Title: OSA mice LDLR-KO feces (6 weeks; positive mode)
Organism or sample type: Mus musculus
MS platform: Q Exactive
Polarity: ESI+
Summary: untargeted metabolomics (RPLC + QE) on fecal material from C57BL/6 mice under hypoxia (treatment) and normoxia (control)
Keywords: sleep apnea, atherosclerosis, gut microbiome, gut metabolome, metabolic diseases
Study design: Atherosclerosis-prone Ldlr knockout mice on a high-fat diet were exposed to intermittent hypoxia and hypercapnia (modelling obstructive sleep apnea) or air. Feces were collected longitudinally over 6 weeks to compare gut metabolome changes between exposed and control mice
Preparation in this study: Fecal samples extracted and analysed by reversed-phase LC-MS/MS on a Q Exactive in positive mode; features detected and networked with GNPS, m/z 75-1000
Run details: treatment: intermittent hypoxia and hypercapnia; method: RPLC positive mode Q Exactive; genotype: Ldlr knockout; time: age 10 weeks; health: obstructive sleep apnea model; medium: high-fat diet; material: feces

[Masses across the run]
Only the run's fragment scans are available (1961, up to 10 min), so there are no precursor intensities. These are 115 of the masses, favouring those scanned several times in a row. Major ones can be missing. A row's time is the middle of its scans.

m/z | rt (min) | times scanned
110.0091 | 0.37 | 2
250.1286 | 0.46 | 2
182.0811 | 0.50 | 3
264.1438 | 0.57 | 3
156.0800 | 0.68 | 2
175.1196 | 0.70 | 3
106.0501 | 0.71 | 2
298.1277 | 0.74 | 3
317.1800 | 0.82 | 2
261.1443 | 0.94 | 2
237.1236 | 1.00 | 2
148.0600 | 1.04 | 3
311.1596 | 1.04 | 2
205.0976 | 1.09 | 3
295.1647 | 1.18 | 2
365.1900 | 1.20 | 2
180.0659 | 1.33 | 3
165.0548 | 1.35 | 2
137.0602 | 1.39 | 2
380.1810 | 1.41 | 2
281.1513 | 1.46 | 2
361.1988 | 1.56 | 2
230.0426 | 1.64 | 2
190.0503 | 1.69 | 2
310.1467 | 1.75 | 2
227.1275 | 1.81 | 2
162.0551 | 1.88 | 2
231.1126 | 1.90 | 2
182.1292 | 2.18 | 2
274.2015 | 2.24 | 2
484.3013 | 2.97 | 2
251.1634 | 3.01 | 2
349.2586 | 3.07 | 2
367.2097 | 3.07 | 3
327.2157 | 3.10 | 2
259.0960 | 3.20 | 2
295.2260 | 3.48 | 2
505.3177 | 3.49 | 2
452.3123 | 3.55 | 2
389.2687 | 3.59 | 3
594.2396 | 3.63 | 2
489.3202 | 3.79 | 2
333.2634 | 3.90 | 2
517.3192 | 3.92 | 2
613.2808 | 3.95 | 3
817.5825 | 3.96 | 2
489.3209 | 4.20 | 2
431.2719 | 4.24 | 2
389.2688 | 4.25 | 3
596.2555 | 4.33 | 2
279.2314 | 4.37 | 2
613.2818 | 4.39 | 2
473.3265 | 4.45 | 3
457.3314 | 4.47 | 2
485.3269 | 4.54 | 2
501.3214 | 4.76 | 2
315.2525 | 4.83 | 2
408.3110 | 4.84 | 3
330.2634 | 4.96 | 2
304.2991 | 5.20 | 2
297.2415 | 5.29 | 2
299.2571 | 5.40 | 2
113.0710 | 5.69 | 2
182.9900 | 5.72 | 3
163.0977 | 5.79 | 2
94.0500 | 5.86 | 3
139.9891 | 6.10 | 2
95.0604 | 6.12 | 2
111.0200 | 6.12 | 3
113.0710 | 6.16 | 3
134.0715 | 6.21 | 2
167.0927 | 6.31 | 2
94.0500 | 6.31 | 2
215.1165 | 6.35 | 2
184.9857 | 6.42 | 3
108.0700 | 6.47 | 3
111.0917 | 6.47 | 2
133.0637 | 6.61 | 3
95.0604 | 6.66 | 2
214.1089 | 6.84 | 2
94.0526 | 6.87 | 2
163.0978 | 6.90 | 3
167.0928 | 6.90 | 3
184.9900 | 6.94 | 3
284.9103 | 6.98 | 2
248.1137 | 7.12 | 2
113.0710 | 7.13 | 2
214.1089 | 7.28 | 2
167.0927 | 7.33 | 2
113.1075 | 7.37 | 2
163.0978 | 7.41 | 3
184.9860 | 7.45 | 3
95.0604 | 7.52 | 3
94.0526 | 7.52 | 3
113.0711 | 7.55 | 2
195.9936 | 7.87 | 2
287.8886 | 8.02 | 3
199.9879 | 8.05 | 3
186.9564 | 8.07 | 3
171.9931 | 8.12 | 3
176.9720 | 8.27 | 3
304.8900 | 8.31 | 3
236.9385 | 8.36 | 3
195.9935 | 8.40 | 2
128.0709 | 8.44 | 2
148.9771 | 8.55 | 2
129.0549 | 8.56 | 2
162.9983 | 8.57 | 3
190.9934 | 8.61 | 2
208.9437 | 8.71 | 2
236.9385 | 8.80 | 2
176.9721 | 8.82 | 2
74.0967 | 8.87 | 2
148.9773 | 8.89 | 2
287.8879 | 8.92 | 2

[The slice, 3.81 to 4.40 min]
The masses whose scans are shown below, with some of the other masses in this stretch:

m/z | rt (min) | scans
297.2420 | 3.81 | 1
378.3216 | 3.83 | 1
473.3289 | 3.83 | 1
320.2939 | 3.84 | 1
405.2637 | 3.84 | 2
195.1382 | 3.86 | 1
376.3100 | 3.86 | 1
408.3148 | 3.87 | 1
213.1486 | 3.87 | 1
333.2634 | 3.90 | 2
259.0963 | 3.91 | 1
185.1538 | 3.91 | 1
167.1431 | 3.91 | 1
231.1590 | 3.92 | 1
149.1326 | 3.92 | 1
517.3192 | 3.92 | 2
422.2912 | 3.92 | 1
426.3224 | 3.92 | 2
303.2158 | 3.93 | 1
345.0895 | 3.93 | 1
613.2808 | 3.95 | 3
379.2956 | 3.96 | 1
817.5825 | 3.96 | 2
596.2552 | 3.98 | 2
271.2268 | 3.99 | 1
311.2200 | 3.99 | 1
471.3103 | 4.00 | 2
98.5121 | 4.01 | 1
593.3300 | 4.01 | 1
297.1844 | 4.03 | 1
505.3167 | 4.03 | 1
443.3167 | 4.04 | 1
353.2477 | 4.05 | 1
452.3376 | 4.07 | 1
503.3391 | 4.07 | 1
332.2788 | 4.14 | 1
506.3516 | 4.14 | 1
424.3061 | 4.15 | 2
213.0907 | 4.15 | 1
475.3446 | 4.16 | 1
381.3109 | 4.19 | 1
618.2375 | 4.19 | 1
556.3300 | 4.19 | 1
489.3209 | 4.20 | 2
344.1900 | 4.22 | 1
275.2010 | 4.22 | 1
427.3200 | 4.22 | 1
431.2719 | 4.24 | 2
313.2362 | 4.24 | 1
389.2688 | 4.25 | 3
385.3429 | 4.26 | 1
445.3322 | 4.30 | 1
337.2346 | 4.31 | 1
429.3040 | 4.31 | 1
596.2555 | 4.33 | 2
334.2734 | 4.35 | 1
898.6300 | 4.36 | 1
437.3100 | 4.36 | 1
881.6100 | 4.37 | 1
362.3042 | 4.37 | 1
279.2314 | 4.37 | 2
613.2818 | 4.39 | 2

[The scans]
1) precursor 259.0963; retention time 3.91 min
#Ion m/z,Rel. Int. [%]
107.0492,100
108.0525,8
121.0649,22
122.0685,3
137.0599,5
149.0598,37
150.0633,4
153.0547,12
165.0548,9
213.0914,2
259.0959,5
Level 3: related to the [M+H]+ ion of Dihydroresveratrol, Oc1ccc(CCc2cc(O)cc(O)c2)cc1, with +CO (+27.9949 Da). 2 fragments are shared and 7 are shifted. So [M+H]+ of C15H14O4. The link is tentative.
Peak assignments:
- 107.0492 C7H7O+ (C8H8O3 lost)
- 121.0649 C8H9O+ (C7H6O3 lost)
- 137.0599 C8H9O2+ (C7H6O2 lost)
- 149.0598 C9H9O2+ (C6H6O2 lost)
- 153.0547 C8H9O3+ (C7H6O lost)
- 165.0548 C9H9O3+ (C6H6O lost)
- 259.0959 precursor

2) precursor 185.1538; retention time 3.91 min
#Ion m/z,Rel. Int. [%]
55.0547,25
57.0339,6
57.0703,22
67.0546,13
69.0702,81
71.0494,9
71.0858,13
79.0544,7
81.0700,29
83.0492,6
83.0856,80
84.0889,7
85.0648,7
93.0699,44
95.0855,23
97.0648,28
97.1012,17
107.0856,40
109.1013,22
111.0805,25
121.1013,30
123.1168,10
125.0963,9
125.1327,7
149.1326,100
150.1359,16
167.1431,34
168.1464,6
Ion formula C11H21O2+; adduct and structure open. Estimated probability 1.00.
Peak assignments:
- 55.0547 C4H7+ (C7H14O2 lost)
- 57.0339 C3H5O+ (C8H16O lost)
- 57.0703 C4H9+ (C7H12O2 lost)
- 67.0546 C5H7+ (C6H14O2 lost)
- 69.0702 C5H9+ (C6H12O2 lost)
- 71.0494 C4H7O+ (C7H14O lost)
- 71.0858 C5H11+ (C6H10O2 lost)
- 79.0544 C6H7+
- 81.0700 C6H9+ (C5H12O2 lost)
- 83.0492 C5H7O+ (C6H14O lost)
- 83.0856 C6H11+ (C5H10O2 lost)
- 85.0648 C5H9O+ (C6H12O lost)
- 93.0699 C7H9+
- 95.0855 C7H11+ (C4H10O2 lost)
- 97.0648 C6H9O+ (C5H12O lost)
- 97.1012 C7H13+ (C4H8O2 lost)
- 107.0856 C8H11+
- 109.1013 C8H13+ (C3H8O2 lost)
- 111.0805 C7H11O+ (C4H10O lost)
- 123.1168 C9H15+ (C2H6O2 lost)
- 125.0963 C8H13O+ (C3H8O lost)
- 125.1327 C9H17+ (C2H4O2 lost)
- 149.1326 C11H17+ (2 H2O lost)
- 167.1431 C11H19O+ (H2O lost)

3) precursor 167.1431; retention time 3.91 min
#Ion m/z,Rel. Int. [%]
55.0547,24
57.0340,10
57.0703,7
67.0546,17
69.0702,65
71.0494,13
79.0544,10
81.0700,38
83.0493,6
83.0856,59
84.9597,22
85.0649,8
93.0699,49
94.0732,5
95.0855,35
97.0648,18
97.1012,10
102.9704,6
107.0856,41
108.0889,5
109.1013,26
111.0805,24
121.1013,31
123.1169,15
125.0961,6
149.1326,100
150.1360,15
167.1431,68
Ion formula C11H19O+; adduct and structure open. Estimated probability 1.00.
Peak assignments:
- 55.0547 C4H7+ (C7H12O lost)
- 57.0340 C3H5O+ (C8H14 lost)
- 57.0703 C4H9+ (C7H10O lost)
- 67.0546 C5H7+ (C6H12O lost)
- 69.0702 C5H9+ (C6H10O lost)
- 71.0494 C4H7O+ (C7H12 lost)
- 79.0544 C6H7+ (C5H12O lost)
- 81.0700 C6H9+ (C5H10O lost)
- 83.0493 C5H7O+ (C6H12 lost)
- 83.0856 C6H11+ (C5H8O lost)
- 85.0649 C5H9O+ (C6H10 lost)
- 93.0699 C7H9+ (C4H10O lost)
- 95.0855 C7H11+ (C4H8O lost)
- 97.0648 C6H9O+ (C5H10 lost)
- 97.1012 C7H13+ (C4H6O lost)
- 107.0856 C8H11+ (C3H8O lost)
- 109.1013 C8H13+ (C3H6O lost)
- 111.0805 C7H11O+ (C4H8 lost)
- 123.1169 C9H15+ (C2H4O lost)
- 125.0961 C8H13O+ (C3H6 lost)
- 149.1326 C11H17+ (H2O lost)
- 167.1431 precursor

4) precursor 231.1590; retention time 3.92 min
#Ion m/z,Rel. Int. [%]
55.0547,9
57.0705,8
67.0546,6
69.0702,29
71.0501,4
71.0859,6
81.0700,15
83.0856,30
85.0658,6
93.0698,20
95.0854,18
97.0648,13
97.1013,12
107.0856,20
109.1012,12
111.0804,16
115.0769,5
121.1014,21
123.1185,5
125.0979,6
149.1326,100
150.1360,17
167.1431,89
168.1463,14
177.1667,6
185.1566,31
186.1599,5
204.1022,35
Ion C12H23O4+, likely [M+H]+ of C12H22O4; structure open. Estimated probability 0.99.
Peak assignments:
- 55.0547 C4H7+ (C8H16O4 lost)
- 57.0705 C4H9+ (C8H14O4 lost)
- 67.0546 C5H7+ (C7H16O4 lost)
- 69.0702 C5H9+ (C7H14O4 lost)
- 71.0501 C4H7O+ (C8H16O3 lost)
- 71.0859 C5H11+ (C7H12O4 lost)
- 81.0700 C6H9+ (C6H14O4 lost)
- 83.0856 C6H11+ (C6H12O4 lost)
- 85.0658 C5H9O+ (C7H14O3 lost)
- 93.0698 C7H9+
- 95.0854 C7H11+ (C5H12O4 lost)
- 97.0648 C6H9O+ (C6H14O3 lost)
- 97.1013 C7H13+ (C5H10O4 lost)
- 107.0856 C8H11+
- 109.1012 C8H13+ (C4H10O4 lost)
- 111.0804 C7H11O+ (C5H12O3 lost)
- 149.1326 C11H17+
- 167.1431 C11H19O+ (CH2O2 + H2O lost)

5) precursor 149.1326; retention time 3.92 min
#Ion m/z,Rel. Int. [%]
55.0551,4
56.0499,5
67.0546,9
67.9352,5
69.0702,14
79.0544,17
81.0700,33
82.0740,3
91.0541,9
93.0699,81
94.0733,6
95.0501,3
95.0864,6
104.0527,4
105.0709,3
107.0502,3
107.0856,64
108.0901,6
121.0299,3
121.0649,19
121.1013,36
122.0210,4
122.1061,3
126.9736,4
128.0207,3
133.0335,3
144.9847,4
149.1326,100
Ion formula C11H17+; adduct and structure open. Estimated probability 1.00.
Peak assignments:
- 55.0551 C4H7+ (C7H10 lost)
- 67.0546 C5H7+ (C6H10 lost)
- 69.0702 C5H9+ (C6H8 lost)
- 79.0544 C6H7+ (C5H10 lost)
- 81.0700 C6H9+ (C5H8 lost)
- 91.0541 C7H7+ (C4H10 lost)
- 93.0699 C7H9+ (C4H8 lost)
- 95.0864 C7H11+ (C4H6 lost)
- 107.0856 C8H11+ (C3H6 lost)
- 149.1326 precursor

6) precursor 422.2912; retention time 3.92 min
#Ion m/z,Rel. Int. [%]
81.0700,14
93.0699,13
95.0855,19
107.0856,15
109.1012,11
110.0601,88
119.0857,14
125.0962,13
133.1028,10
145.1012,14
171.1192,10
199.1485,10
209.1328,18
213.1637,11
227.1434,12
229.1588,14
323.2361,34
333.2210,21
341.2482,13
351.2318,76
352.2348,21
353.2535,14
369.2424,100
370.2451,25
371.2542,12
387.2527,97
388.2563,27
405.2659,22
Ion formula C24H40NO5+; adduct and structure open. Estimated probability 1.00. Likely class: Steroids and steroid derivatives.
Peak assignments:
- 81.0700 C6H9+
- 93.0699 C7H9+
- 95.0855 C7H11+
- 107.0856 C8H11+
- 109.1012 C8H13+
- 119.0857 C9H11+
- 125.0962 C8H13O+
- 145.1012 C11H13+
- 199.1485 C15H19+
- 209.1328 C16H17+
- 213.1637 C16H21+
- 227.1434 C16H19O+
- 229.1588 C16H21O+ (C8H19NO4 lost)
- 323.2361 C23H31O+
- 333.2210 C24H29O+
- 341.2482 C23H33O2+
- 351.2318 C24H31O2+
- 353.2535 C20H35NO4+•
- 369.2424 C24H33O3+ (2 H2O + NH3 lost)
- 387.2527 C24H35O4+ (H2O + NH3 lost)
- 405.2659 C24H37O5+ (NH3 lost)

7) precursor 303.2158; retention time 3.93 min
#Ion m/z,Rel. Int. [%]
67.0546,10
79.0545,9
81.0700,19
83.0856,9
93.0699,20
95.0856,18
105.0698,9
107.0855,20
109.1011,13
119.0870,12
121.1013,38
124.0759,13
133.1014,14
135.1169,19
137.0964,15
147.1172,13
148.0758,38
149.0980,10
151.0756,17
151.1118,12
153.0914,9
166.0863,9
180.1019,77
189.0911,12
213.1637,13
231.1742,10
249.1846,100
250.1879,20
Best ion formula, uncertain: C16H31O5+. Estimated probability 0.55.
Peak assignments:
- 67.0546 C5H7+
- 79.0545 C6H7+
- 81.0700 C6H9+
- 83.0856 C6H11+
- 93.0699 C7H9+
- 95.0856 C7H11+
- 105.0698 C8H9+
- 107.0855 C8H11+
- 109.1011 C8H13+ (C8H18O5 lost)
- 133.1014 C10H13+
- 135.1169 C10H15+
- 137.0964 C9H13O+
- 147.1172 C11H15+
- 151.0756 C9H11O2+
- 151.1118 C10H15O+
- 153.0914 C9H13O2+
- 213.1637 C16H21+
- 231.1742 C16H23O+
- 249.1846 C16H25O2+ (3 H2O lost)

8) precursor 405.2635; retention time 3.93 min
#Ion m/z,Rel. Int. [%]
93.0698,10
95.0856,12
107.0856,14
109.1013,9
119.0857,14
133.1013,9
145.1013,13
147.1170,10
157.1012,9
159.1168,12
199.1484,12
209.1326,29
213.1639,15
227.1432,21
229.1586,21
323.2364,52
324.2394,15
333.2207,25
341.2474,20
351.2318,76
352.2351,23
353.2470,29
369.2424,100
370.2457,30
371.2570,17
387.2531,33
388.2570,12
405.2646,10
Level 3: C24H36O5 | [M+H]+ | 3a-7,12-diketo-cholanic-acid or isomer | CC(CCC(=O)O)C1CCC2C3C(=O)CC4CC(O)CCC4(C)C3CC(=O)C12C.
Peak assignments:
- 93.0698 C7H9+
- 95.0856 C7H11+
- 107.0856 C8H11+
- 109.1013 C8H13+
- 119.0857 C9H11+
- 133.1013 C10H13+
- 145.1013 C11H13+
- 147.1170 C11H15+
- 157.1012 C12H13+
- 159.1168 C12H15+
- 199.1484 C15H19+
- 209.1326 C16H17+
- 227.1432 C16H19O+ (C8H18O4 lost)
- 229.1586 C16H21O+ (C8H16O4 lost)
- 323.2364 C23H31O+
- 341.2474 C23H33O2+ (CH2O2 + H2O lost)
- 351.2318 C24H31O2+ (3 H2O lost)
- 369.2424 C24H33O3+ (2 H2O lost)
- 387.2531 C24H35O4+ (H2O lost)
- 405.2646 precursor

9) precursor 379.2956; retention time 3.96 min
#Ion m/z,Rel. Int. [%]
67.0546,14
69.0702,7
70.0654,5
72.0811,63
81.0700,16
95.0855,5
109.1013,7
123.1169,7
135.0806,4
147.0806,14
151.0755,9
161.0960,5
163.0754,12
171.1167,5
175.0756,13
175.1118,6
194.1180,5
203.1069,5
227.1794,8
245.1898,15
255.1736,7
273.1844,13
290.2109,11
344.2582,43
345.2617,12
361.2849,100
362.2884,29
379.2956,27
Ion C22H39N2O3+, likely [M+H]+ of C22H38N2O3; structure open. Estimated probability 0.89.
Peak assignments:
- 67.0546 C5H7+
- 69.0702 C5H9+
- 70.0654 C4H8N+
- 72.0811 C4H10N+
- 81.0700 C6H9+
- 95.0855 C7H11+
- 109.1013 C8H13+
- 123.1169 C9H15+
- 135.0806 C9H11O+
- 147.0806 C10H11O+
- 151.0755 C9H11O2+
- 161.0960 C11H13O+
- 163.0754 C10H11O2+
- 171.1167 C13H15+
- 175.0756 C11H11O2+
- 175.1118 C12H15O+
- 194.1180 C11H16NO2+ (C11H23NO lost)
- 203.1069 C13H15O2+
- 245.1898 C17H25O+ (C5H14N2O2 lost)
- 290.2109 C18H28NO2+ (C4H11NO lost)
- 344.2582 C22H34NO2+ (H2O + NH3 lost)
- 361.2849 C22H37N2O2+ (H2O lost)
- 379.2956 precursor

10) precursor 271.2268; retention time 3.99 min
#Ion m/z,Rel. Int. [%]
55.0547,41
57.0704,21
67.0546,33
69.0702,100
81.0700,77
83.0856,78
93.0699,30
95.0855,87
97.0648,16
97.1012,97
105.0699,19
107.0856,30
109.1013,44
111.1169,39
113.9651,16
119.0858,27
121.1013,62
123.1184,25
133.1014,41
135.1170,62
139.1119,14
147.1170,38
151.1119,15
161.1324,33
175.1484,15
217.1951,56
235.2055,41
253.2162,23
Level 3: related to the [M+H]+ ion of 16-hydroxypalmitic acid, O=C(O)CCCCCCCCCCCCCCCO, with -H2 (-2.0157 Da). (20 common, 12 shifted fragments) Ion C16H31O3+, neutral C16H30O3. Most simply two fewer hydrogens (one more ring or double bond), position undetermined. The scaffold is a hypothesis.
Peak assignments:
- 55.0547 C4H7+
- 57.0704 C4H9+
- 67.0546 C5H7+
- 69.0702 C5H9+
- 81.0700 C6H9+ (C10H22O3 lost)
- 83.0856 C6H11+ (C10H20O3 lost)
- 93.0699 C7H9+
- 95.0855 C7H11+ (C9H20O3 lost)
- 97.0648 C6H9O+ (C10H22O2 lost)
- 97.1012 C7H13+ (C9H18O3 lost)
- 105.0699 C8H9+
- 107.0856 C8H11+
- 109.1013 C8H13+ (C8H18O3 lost)
- 111.1169 C8H15+ (C8H16O3 lost)
- 119.0858 C9H11+
- 133.1014 C10H13+
- 135.1170 C10H15+
- 139.1119 C9H15O+ (C7H16O2 lost)
- 147.1170 C11H15+
- 175.1484 C13H19+
- 217.1951 C16H25+ (3 H2O lost)
- 235.2055 C16H27O+ (2 H2O lost)
- 253.2162 C16H29O2+ (H2O lost)

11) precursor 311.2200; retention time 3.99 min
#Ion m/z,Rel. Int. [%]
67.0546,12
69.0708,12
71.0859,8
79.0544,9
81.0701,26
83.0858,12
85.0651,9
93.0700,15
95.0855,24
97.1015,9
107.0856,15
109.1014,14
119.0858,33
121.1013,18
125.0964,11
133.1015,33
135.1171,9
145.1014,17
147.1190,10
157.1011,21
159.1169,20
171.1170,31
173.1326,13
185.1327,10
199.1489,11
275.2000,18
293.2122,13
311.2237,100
Tentative: FA 18:2;O3 (C18H32O5, [M+H-H2O]+).
Peak assignments:
- 67.0546 C5H7+
- 69.0708 C5H9+
- 79.0544 C6H7+
- 81.0701 C6H9+
- 83.0858 C6H11+
- 93.0700 C7H9+
- 95.0855 C7H11+
- 97.1015 C7H13+
- 107.0856 C8H11+
- 109.1014 C8H13+
- 119.0858 C9H11+ (C9H20O4 lost)
- 125.0964 C8H13O+ (C10H18O3 lost)
- 133.1015 C10H13+ (C8H18O4 lost)
- 135.1171 C10H15+ (C8H16O4 lost)
- 145.1014 C11H13+
- 159.1169 C12H15+
- 171.1170 C13H15+
- 275.2000 C18H27O2+ (2 H2O lost)
- 293.2122 C18H29O3+ (H2O lost)
- 311.2237 precursor

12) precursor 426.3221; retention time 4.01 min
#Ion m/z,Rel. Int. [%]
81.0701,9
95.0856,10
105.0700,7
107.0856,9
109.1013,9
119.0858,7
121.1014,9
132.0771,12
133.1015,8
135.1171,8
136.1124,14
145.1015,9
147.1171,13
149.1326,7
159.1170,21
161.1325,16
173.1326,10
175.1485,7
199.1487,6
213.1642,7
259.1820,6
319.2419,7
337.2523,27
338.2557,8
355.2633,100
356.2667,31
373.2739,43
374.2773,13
cholic acid, CC(CCC(=O)O)C1CCC2C3C(O)CC4CC(O)CCC4(C)C3CC(O)C12C or a close isomer (C24H40O5, [M+NH4]+). Estimated probability 0.97. Likely class: Steroids and steroid derivatives.
Peak assignments:
- 81.0701 C6H9+
- 95.0856 C7H11+
- 105.0700 C8H9+
- 107.0856 C8H11+
- 109.1013 C8H13+
- 119.0858 C9H11+
- 133.1015 C10H13+
- 135.1171 C10H15+
- 145.1015 C11H13+
- 147.1171 C11H15+
- 149.1326 C11H17+
- 159.1170 C12H15+
- 161.1325 C12H17+
- 173.1326 C13H17+
- 175.1485 C13H19+
- 199.1487 C15H19+
- 213.1642 C16H21+
- 337.2523 C24H33O+
- 355.2633 C24H35O2+
- 373.2739 C24H37O3+ (2 H2O + NH3 lost)
Candidates for C24H40O5 [M+NH4]+, with the chance of each:
- 44% cholic acid, CC(CCC(=O)O)C1CCC2C3C(O)CC4CC(O)CCC4(C)C3CC(O)C12C
- 10% Muricholic acid, CC(CCC(=O)O)C1CCC2C3C(O)C(O)C4CC(O)CCC4(C)C3CCC12C
- 7% CC(CCC(=O)O)C1C(O)CC2C3C(O)CC4CCCCC4(C)C3CC(O)C21C
- 5% CC(CCC(=O)O)C1CC(O)C2C3CCC4CC(O)CCC4(C)C3C(O)CC12C
- 4% 1,3,12-Trihydroxycholan-24-oic acid, CC(CCC(=O)O)C1CCC2C3CCC4CC(O)CC(O)C4(C)C3CC(O)C12C
- 30% not listed

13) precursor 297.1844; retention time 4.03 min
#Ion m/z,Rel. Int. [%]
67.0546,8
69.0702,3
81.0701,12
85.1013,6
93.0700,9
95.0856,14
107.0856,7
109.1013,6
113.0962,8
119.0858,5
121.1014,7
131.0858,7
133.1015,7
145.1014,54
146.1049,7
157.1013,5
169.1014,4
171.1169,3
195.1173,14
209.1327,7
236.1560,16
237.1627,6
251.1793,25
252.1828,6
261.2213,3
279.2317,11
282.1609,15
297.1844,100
Ion formula C20H25O2+; adduct and structure open. Estimated probability 1.00. Likely class: Prenol lipids.
Peak assignments:
- 67.0546 C5H7+
- 69.0702 C5H9+
- 81.0701 C6H9+
- 85.1013 C6H13+
- 93.0700 C7H9+
- 95.0856 C7H11+
- 107.0856 C8H11+ (C12H14O2 lost)
- 109.1013 C8H13+ (C12H12O2 lost)
- 113.0962 C7H13O+ (C13H12O lost)
- 119.0858 C9H11+ (C11H14O2 lost)
- 131.0858 C10H11+ (C10H14O2 lost)
- 133.1015 C10H13+ (C10H12O2 lost)
- 145.1014 C11H13+ (C9H12O2 lost)
- 157.1013 C12H13+ (C8H12O2 lost)
- 169.1014 C13H13+ (C7H12O2 lost)
- 171.1169 C13H15+ (C7H10O2 lost)
- 195.1173 C15H15+ (C5H10O2 lost)
- 209.1327 C16H17+ (C4H8O2 lost)
- 236.1560 C18H20+•
- 237.1627 C18H21+ (C2H4O2 lost)
- 251.1793 C19H23+ (CH2O2 lost)
- 282.1609 C19H22O2+•
- 297.1844 precursor

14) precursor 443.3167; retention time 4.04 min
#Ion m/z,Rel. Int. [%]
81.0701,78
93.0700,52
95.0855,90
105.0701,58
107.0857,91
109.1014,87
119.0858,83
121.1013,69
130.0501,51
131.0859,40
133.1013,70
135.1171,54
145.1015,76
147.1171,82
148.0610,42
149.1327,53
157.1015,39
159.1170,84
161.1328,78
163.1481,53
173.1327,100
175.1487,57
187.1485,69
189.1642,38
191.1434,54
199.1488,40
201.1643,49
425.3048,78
Losses from the precursor: H2O to 425.3048. Low-mass fragments fit 173.1327 C13H17+, 163.1481 C12H19+, 161.1328 C12H17+, 159.1170 C12H15+, 157.1015 C12H13+, 149.1327 C11H17+, 147.1171 C11H15+, 145.1015 C11H13+, 135.1171 C10H15+, 133.1013 C10H13+, 131.0859 C10H11+, 130.0501 C5H8NO3+, 119.0858 C9H11+, 109.1014 C8H13+, 107.0857 C8H11+, 105.0701 C8H9+, 95.0855 C7H11+, 93.0700 C7H9+, 81.0701 C6H9+. No formula scored well. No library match.

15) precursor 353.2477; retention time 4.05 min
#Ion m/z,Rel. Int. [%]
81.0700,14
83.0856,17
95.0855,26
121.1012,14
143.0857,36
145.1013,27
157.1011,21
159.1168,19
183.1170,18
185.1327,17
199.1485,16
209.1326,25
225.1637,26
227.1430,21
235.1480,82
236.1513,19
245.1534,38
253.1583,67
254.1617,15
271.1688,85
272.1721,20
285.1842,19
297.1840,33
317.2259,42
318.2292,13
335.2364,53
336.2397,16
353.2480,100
Ion formula C24H33O2+; adduct and structure open. Estimated probability 0.99. Likely class: Steroids and steroid derivatives.
Peak assignments:
- 81.0700 C6H9+
- 83.0856 C6H11+
- 95.0855 C7H11+
- 143.0857 C11H11+
- 145.1013 C11H13+
- 157.1011 C12H13+ (C12H20O2 lost)
- 159.1168 C12H15+ (C12H18O2 lost)
- 183.1170 C14H15+ (C10H18O2 lost)
- 185.1327 C14H17+ (C10H16O2 lost)
- 199.1485 C15H19+ (C9H14O2 lost)
- 209.1326 C16H17+ (C8H16O2 lost)
- 225.1637 C17H21+ (C7H12O2 lost)
- 227.1430 C16H19O+ (C8H14O lost)
- 235.1480 C18H19+ (C6H14O2 lost)
- 245.1534 C16H21O2+ (C8H12 lost)
- 253.1583 C18H21O+ (C6H12O lost)
- 271.1688 C18H23O2+ (C6H10 lost)
- 285.1842 C19H25O2+ (C5H8 lost)
- 297.1840 C20H25O2+ (C4H8 lost)
- 317.2259 C24H29+ (2 H2O lost)
- 335.2364 C24H31O+ (H2O lost)
- 353.2480 precursor

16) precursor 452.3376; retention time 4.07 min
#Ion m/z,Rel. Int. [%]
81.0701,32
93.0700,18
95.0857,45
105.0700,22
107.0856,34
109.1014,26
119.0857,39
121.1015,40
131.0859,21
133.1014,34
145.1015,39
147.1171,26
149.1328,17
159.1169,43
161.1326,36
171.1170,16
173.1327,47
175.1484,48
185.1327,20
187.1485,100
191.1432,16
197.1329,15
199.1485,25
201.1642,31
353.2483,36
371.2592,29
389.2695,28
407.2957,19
Ion formula C26H46NO5+; adduct and structure open. Estimated probability 0.99.
Peak assignments:
- 81.0701 C6H9+
- 93.0700 C7H9+
- 95.0857 C7H11+
- 105.0700 C8H9+
- 107.0856 C8H11+
- 109.1014 C8H13+
- 119.0857 C9H11+
- 131.0859 C10H11+
- 133.1014 C10H13+
- 145.1015 C11H13+
- 147.1171 C11H15+
- 149.1328 C11H17+
- 159.1169 C12H15+
- 161.1326 C12H17+
- 171.1170 C13H15+
- 173.1327 C13H17+
- 175.1484 C13H19+
- 185.1327 C14H17+
- 187.1485 C14H19+
- 191.1432 C13H19O+
- 197.1329 C15H17+
- 199.1485 C15H19+
- 201.1642 C15H21+
- 353.2483 C24H33O2+
- 371.2592 C24H35O3+
- 389.2695 C24H37O4+

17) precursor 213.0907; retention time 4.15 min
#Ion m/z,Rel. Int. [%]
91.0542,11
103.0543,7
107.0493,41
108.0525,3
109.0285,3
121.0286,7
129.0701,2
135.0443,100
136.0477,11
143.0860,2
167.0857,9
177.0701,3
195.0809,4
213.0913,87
Ion formula C14H13O2+; adduct and structure open. Estimated probability 1.00. Likely class: Stilbenes.
Peak assignments:
- 91.0542 C7H7+ (C7H6O2 lost)
- 103.0543 C8H7+ (C6H6O2 lost)
- 107.0493 C7H7O+ (C7H6O lost)
- 121.0286 C7H5O2+ (C7H8 lost)
- 135.0443 C8H7O2+ (C6H6 lost)
- 167.0857 C13H11+ (CH2O2 lost)
- 195.0809 C14H11O+ (H2O lost)
- 213.0913 precursor

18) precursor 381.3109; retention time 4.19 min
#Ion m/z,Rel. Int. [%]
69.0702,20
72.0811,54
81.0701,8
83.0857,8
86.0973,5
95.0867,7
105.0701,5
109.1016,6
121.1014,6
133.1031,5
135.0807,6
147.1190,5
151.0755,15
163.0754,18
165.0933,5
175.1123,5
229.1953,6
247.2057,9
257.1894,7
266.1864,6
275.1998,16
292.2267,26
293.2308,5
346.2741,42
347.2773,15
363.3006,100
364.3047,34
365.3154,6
Ion C22H41N2O3+, likely [M+H]+ of C22H40N2O3; structure open. Estimated probability 0.93.
Peak assignments:
- 69.0702 C5H9+
- 72.0811 C4H10N+
- 81.0701 C6H9+
- 83.0857 C6H11+
- 86.0973 C5H12N+
- 95.0867 C7H11+
- 105.0701 C8H9+
- 109.1016 C8H13+
- 135.0807 C9H11O+
- 151.0755 C9H11O2+
- 163.0754 C10H11O2+
- 175.1123 C12H15O+
- 247.2057 C17H27O+ (C5H14N2O2 lost)
- 292.2267 C18H30NO2+ (C4H11NO lost)
- 346.2741 C22H36NO2+ (H2O + NH3 lost)
- 363.3006 C22H39N2O2+ (H2O lost)

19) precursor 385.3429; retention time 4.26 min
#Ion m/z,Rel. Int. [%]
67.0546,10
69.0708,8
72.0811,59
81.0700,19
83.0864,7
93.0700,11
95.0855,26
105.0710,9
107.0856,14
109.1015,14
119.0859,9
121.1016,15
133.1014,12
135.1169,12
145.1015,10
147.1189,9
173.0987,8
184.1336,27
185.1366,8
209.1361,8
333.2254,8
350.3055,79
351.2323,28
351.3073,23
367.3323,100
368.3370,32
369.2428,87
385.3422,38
Ion C22H45N2O3+, likely [M+H]+ of C22H44N2O3; structure open. Estimated probability 0.74.
Peak assignments:
- 67.0546 C5H7+
- 69.0708 C5H9+
- 72.0811 C4H10N+
- 81.0700 C6H9+
- 83.0864 C6H11+
- 93.0700 C7H9+
- 95.0855 C7H11+
- 105.0710 C8H9+
- 107.0856 C8H11+
- 109.1015 C8H13+
- 119.0859 C9H11+
- 133.1014 C10H13+
- 135.1169 C10H15+
- 145.1015 C11H13+
- 184.1336 C10H18NO2+
- 350.3055 C22H40NO2+ (H2O + NH3 lost)
- 367.3323 C22H43N2O2+ (H2O lost)
- 385.3422 precursor

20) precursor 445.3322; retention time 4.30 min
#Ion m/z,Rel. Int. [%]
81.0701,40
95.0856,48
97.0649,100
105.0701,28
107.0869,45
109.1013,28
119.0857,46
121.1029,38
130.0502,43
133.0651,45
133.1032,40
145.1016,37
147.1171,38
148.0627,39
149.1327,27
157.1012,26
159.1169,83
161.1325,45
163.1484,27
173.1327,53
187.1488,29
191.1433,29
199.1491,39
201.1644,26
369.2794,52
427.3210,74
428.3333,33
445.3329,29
Ion C28H45O4+, likely [M+H]+ of C28H44O4; structure open. Estimated probability 0.73.
Peak assignments:
- 81.0701 C6H9+
- 95.0856 C7H11+
- 97.0649 C6H9O+
- 105.0701 C8H9+
- 107.0869 C8H11+
- 109.1013 C8H13+
- 119.0857 C9H11+
- 133.0651 C9H9O+
- 145.1016 C11H13+
- 147.1171 C11H15+
- 149.1327 C11H17+
- 157.1012 C12H13+
- 159.1169 C12H15+
- 161.1325 C12H17+
- 163.1484 C12H19+
- 173.1327 C13H17+
- 187.1488 C14H19+
- 191.1433 C13H19O+
- 199.1491 C15H19+
- 201.1644 C15H21+
- 369.2794 C25H37O2+ (C3H8O2 lost)
- 427.3210 C28H43O3+ (H2O lost)
- 445.3329 precursor

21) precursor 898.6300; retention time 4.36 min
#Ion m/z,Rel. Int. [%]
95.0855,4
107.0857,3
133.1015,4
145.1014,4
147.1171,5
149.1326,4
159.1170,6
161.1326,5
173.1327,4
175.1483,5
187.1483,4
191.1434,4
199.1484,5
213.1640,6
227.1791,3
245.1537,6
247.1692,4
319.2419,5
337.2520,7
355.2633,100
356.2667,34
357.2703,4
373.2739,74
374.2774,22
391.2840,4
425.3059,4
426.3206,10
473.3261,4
Low-mass fragments fit 161.1326 C12H17+, 159.1170 C12H15+. No formula scored well. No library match.

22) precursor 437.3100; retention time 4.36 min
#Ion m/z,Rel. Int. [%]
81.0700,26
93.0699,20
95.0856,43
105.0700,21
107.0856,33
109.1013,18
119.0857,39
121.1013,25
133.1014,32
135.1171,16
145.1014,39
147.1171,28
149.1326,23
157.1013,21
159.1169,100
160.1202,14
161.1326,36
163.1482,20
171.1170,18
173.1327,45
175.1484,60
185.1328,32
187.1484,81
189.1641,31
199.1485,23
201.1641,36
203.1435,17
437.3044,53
Tentative formulas, best first: C22H45O8+, score 0.67; C26H45O3S+, score 0.17. The first would be C22H44O8 as [M+H]+. If C22H45O8+: assigned product ions: 203.1435 C14H19O+, 201.1641 C15H21+, 199.1485 C15H19+, 189.1641 C14H21+, 187.1484 C14H19+, 185.1328 C14H17+, 175.1484 C13H19+, 173.1327 C13H17+, 171.1170 C13H15+, 163.1482 C12H19+, 161.1326 C12H17+, 159.1169 C12H15+, 157.1013 C12H13+, 149.1326 C11H17+, 147.1171 C11H15+, 145.1014 C11H13+, 135.1171 C10H15+, 133.1014 C10H13+, 119.0857 C9H11+, 109.1013 C8H13+, 107.0856 C8H11+, 105.0700 C8H9+, 95.0856 C7H11+, 93.0699 C7H9+, 81.0700 C6H9+. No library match.

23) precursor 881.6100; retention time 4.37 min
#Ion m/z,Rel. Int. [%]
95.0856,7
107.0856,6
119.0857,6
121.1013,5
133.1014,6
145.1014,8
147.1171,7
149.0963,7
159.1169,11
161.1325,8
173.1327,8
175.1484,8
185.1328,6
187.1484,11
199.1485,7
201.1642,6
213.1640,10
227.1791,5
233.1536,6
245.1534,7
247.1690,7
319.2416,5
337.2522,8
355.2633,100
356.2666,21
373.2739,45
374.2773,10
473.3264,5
Low-mass fragments fit 173.1327 C13H17+, 161.1325 C12H17+, 159.1169 C12H15+, 147.1171 C11H15+, 145.1014 C11H13+, 133.1014 C10H13+, 119.0857 C9H11+, 107.0856 C8H11+, 95.0856 C7H11+. No formula scored well. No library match.

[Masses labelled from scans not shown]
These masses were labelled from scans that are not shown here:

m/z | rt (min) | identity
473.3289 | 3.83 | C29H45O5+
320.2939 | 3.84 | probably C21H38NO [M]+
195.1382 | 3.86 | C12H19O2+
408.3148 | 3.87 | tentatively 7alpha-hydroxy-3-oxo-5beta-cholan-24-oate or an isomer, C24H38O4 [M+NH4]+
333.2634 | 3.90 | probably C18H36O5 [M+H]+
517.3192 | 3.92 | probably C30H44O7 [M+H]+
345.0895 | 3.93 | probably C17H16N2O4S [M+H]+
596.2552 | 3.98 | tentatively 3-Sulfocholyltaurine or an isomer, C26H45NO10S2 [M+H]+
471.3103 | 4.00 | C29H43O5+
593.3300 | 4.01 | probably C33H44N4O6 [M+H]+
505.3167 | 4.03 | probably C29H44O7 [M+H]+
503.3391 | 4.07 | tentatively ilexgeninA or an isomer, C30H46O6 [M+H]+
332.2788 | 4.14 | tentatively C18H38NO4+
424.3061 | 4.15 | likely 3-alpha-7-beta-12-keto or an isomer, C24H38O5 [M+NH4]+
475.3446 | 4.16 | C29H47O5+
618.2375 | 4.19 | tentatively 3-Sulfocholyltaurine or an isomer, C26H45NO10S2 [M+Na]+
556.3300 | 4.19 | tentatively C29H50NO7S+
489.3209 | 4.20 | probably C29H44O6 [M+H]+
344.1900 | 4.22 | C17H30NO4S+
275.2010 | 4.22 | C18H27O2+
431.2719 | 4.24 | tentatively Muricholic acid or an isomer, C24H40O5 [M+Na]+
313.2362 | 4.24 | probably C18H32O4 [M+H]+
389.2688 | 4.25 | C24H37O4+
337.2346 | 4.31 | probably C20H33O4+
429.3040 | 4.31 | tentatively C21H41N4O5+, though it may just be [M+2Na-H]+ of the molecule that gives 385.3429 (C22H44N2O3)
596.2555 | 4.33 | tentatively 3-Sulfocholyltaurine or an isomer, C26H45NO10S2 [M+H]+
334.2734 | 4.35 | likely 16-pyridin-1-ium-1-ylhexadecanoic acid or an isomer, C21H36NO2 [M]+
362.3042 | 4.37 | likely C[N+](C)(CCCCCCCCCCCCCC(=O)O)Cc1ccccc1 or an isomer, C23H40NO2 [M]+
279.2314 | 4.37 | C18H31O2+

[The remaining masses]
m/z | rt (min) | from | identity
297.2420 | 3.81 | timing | probably [M+H-2H2O]+ of the molecule that gives 333.2634 (C18H36O5)
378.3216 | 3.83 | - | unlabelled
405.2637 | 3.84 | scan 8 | tentatively 3a-7,12-diketo-cholanic-acid or an isomer, C24H36O5 [M+H]+
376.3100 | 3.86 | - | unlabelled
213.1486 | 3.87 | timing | probably [M+H-H2O]+ of the molecule that gives 231.1590 (C12H22O4)
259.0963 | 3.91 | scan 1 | probably C15H14O4 [M+H]+
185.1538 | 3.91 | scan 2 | C11H21O2+
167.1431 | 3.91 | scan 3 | C11H19O+
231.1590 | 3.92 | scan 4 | probably C12H22O4 [M+H]+
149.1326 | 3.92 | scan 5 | C11H17+
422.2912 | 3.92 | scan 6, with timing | probably [M+NH4]+ of the molecule that gives 405.2637 (tentatively 3a-7,12-diketo-cholanic-acid or an isomer)
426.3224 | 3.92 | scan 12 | cholic acid or an isomer, C24H40O5 [M+NH4]+
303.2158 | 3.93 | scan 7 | tentatively C16H31O5+
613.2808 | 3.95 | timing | probably [M+NH4]+ of the molecule that gives 596.2552 (tentatively 3-Sulfocholyltaurine or an isomer)
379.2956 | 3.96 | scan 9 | probably C22H38N2O3 [M+H]+
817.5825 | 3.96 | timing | probably [2M+H]+ of the molecule that gives 426.3224 (cholic acid or an isomer)
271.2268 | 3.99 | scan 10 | probably C16H30O3 [M+H]+
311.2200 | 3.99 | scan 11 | tentatively FA 18:2;O3 or an isomer, C18H32O5 [M+H-H2O]+
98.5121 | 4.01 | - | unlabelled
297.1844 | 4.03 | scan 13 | C20H25O2+
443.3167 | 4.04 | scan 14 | unlabelled
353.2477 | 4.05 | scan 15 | C24H33O2+
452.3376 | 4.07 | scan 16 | C26H46NO5+
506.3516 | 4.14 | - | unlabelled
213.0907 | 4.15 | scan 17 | C14H13O2+
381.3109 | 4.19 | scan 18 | probably C22H40N2O3 [M+H]+
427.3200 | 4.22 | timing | probably [M+H-H2O]+ of the molecule that gives 445.3322 (C28H44O4)
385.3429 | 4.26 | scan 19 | probably C22H44N2O3 [M+H]+
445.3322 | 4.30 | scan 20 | probably C28H44O4 [M+H]+
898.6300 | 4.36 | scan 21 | unlabelled
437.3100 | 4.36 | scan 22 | unlabelled
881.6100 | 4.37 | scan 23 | unlabelled
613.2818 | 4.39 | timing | probably [M+NH4]+ of the molecule that gives 596.2555 (tentatively 3-Sulfocholyltaurine or an isomer)

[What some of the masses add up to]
- At 3.84 min, 2 masses probably come from one molecule, tentatively 3a-7,12-diketo-cholanic-acid or an isomer (C24H36O5): 405.2637 [M+H]+ and 422.2912 [M+NH4]+.
- At 3.90 min, 2 masses probably come from one molecule, C18H36O5: 333.2634 [M+H]+ and 297.2420 [M+H-2H2O]+.
- At 3.92 min, 2 masses probably come from one molecule, C12H22O4: 231.1590 [M+H]+ and 213.1486 [M+H-H2O]+.
- At 3.92 min, 2 masses probably come from one molecule, cholic acid or an isomer (C24H40O5): 426.3224 [M+NH4]+ and 817.5825 [2M+H]+.
- At 3.98 min, 2 masses probably come from one molecule, tentatively 3-Sulfocholyltaurine or an isomer (C26H45NO10S2): 596.2552 [M+H]+ and 613.2808 [M+NH4]+.
- At 4.30 min, 2 masses probably come from one molecule, C28H44O4: 445.3322 [M+H]+ and 427.3200 [M+H-H2O]+.
- At 4.33 min, 2 masses probably come from one molecule, tentatively 3-Sulfocholyltaurine or an isomer (C26H45NO10S2): 596.2555 [M+H]+ and 613.2818 [M+NH4]+.